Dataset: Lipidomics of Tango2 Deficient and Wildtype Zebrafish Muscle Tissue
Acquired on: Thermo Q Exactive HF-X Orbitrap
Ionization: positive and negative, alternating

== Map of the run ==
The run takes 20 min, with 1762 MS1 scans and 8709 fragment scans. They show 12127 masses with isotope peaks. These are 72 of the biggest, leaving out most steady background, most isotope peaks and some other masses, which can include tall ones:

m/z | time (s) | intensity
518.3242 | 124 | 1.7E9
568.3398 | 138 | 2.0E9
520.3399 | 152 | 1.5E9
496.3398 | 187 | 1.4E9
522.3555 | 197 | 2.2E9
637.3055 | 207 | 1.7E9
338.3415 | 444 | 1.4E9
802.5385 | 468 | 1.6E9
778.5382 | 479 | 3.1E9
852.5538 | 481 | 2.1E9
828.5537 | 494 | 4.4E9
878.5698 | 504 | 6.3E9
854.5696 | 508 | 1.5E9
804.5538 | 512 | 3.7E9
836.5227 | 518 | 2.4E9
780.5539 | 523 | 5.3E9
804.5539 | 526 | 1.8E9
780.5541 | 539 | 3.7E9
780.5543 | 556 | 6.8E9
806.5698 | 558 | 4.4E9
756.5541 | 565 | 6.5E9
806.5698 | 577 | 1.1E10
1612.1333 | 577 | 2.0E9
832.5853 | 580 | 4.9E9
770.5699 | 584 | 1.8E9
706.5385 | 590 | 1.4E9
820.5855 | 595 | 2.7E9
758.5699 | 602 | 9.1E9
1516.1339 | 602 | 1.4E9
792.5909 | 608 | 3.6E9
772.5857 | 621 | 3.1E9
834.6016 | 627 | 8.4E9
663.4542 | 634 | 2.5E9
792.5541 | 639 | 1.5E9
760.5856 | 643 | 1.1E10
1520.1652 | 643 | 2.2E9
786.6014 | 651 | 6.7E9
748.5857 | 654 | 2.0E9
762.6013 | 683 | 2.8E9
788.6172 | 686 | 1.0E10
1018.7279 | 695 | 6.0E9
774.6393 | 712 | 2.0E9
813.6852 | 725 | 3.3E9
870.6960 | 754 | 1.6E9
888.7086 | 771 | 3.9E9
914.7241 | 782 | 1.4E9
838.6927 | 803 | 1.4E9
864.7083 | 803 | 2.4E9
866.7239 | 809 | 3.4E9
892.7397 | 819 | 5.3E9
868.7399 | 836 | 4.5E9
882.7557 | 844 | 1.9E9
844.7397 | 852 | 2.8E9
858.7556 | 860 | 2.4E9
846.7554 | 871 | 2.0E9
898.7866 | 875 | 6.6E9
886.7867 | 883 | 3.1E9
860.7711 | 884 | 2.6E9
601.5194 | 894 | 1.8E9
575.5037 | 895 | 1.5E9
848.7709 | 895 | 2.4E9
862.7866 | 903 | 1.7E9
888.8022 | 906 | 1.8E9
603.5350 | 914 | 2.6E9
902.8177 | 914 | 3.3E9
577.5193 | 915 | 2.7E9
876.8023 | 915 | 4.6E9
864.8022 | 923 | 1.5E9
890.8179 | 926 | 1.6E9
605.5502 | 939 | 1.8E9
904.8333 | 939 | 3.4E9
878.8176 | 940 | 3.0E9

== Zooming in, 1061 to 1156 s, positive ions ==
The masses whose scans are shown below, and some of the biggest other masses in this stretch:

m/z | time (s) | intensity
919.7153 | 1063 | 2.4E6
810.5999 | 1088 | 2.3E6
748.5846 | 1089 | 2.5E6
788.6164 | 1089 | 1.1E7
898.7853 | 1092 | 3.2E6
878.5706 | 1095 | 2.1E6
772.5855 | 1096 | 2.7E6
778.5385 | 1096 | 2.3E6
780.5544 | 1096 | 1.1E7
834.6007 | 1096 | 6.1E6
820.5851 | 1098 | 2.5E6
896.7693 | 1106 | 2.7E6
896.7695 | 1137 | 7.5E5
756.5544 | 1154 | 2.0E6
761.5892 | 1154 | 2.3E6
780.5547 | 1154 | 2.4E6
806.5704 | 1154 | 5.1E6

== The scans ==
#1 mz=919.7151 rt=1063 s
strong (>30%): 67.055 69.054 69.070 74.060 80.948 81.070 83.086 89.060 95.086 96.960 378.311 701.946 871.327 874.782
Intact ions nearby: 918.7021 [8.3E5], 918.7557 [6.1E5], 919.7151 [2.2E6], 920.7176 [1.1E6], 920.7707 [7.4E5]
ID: Ion formula probably C57H100KO6+.
Fragment ions: 95.086: C7H11+; 83.086: C6H11+; 81.070: C6H9+; 69.070: C5H9+; 67.055: C5H7+

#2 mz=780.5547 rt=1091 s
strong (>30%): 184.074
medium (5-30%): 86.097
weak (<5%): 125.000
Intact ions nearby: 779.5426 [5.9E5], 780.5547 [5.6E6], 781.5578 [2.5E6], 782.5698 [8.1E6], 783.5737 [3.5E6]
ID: Ion formula C42H80NNaO8P+; adduct and structure open. Confidence 0.90. Likely class: Glycerophospholipids. Another ion of the same compound would help confirm this.
Fragment ions: 86.097: C5H12N+

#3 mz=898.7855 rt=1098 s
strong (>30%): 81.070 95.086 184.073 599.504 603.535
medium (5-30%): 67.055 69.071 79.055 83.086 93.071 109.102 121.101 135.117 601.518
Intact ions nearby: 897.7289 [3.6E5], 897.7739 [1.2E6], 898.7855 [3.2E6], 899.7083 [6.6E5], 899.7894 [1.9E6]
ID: Level 4: C57H104NO6+.
Fragment ions: 603.535: C39H71O4+; 599.504: C39H67O4+; 135.117: C10H15+; 121.101: C9H13+; 109.102: C8H13+; 95.086: C7H11+; 93.071: C7H9+; 83.086: C6H11+; 81.070: C6H9+; 79.055: C6H7+; 69.071: C5H9+; 67.055: C5H7+

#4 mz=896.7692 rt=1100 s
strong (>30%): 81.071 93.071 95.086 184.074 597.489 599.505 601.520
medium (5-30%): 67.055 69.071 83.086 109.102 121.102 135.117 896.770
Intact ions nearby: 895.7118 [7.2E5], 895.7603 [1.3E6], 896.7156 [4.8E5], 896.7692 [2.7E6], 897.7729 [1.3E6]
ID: Formula only (level 4): ion C57H102NO6+; adduct uncertain.
Fragment ions: 896.770: C57H102NO6+ precursor; 601.520: C39H69O4+; 599.505: C39H67O4+; 597.489: C39H65O4+; 135.117: C10H15+; 121.102: C9H13+; 109.102: C8H13+; 95.086: C7H11+; 93.071: C7H9+; 83.086: C6H11+; 81.071: C6H9+; 69.071: C5H9+; 67.055: C5H7+

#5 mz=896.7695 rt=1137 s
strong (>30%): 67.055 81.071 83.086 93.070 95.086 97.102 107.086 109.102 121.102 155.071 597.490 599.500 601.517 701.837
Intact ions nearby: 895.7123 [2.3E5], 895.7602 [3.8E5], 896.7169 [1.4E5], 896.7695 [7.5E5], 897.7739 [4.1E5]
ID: Ion formula C57H102NO6+; adduct and structure open. Confidence 0.97.
Fragment ions: 597.490: C39H65O4+; 155.071: C8H11O3+; 121.102: C9H13+; 109.102: C8H13+; 107.086: C8H11+; 97.102: C7H13+; 95.086: C7H11+; 93.070: C7H9+; 83.086: C6H11+; 81.071: C6H9+; 67.055: C5H7+

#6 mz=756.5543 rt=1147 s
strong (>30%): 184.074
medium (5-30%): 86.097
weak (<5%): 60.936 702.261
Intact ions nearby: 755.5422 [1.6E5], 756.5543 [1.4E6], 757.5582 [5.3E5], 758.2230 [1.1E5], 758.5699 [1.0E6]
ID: phosphatidylcholine; PC 34:3; C42H78NO8P; [M+H]+. Sum composition; the individual chains are not resolved.
Fragment ions: 184.074: C5H15NO4P+; 86.097: C5H12N+

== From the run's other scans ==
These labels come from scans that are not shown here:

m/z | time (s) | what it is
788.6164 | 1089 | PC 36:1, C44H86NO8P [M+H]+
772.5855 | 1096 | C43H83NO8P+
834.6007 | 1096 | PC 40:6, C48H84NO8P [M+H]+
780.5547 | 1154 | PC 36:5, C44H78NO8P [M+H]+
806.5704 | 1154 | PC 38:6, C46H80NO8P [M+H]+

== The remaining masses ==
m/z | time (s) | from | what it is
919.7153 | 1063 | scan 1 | tentatively C57H100KO6+
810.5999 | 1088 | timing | probably [M+Na]+ of the molecule that gives 788.6164 (PC 36:1)
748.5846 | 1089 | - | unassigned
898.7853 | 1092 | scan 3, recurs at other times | C57H104NO6+ (perhaps background, or a peak's tail)
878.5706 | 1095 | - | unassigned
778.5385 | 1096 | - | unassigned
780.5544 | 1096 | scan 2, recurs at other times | probably C42H80NNaO8P+ (perhaps background, or a peak's tail)
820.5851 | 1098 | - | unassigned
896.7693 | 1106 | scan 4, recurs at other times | C57H102NO6+ (perhaps background, or a peak's tail)
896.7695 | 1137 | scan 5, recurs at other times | C57H102NO6+ (perhaps background, or a peak's tail)
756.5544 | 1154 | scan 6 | PC 34:3, C42H78NO8P [M+H]+
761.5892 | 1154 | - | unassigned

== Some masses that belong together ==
- At 1089 s, 2 masses probably come from one molecule, PC 36:1 (C44H86NO8P): 788.6164 [M+H]+ and 810.5999 [M+Na]+.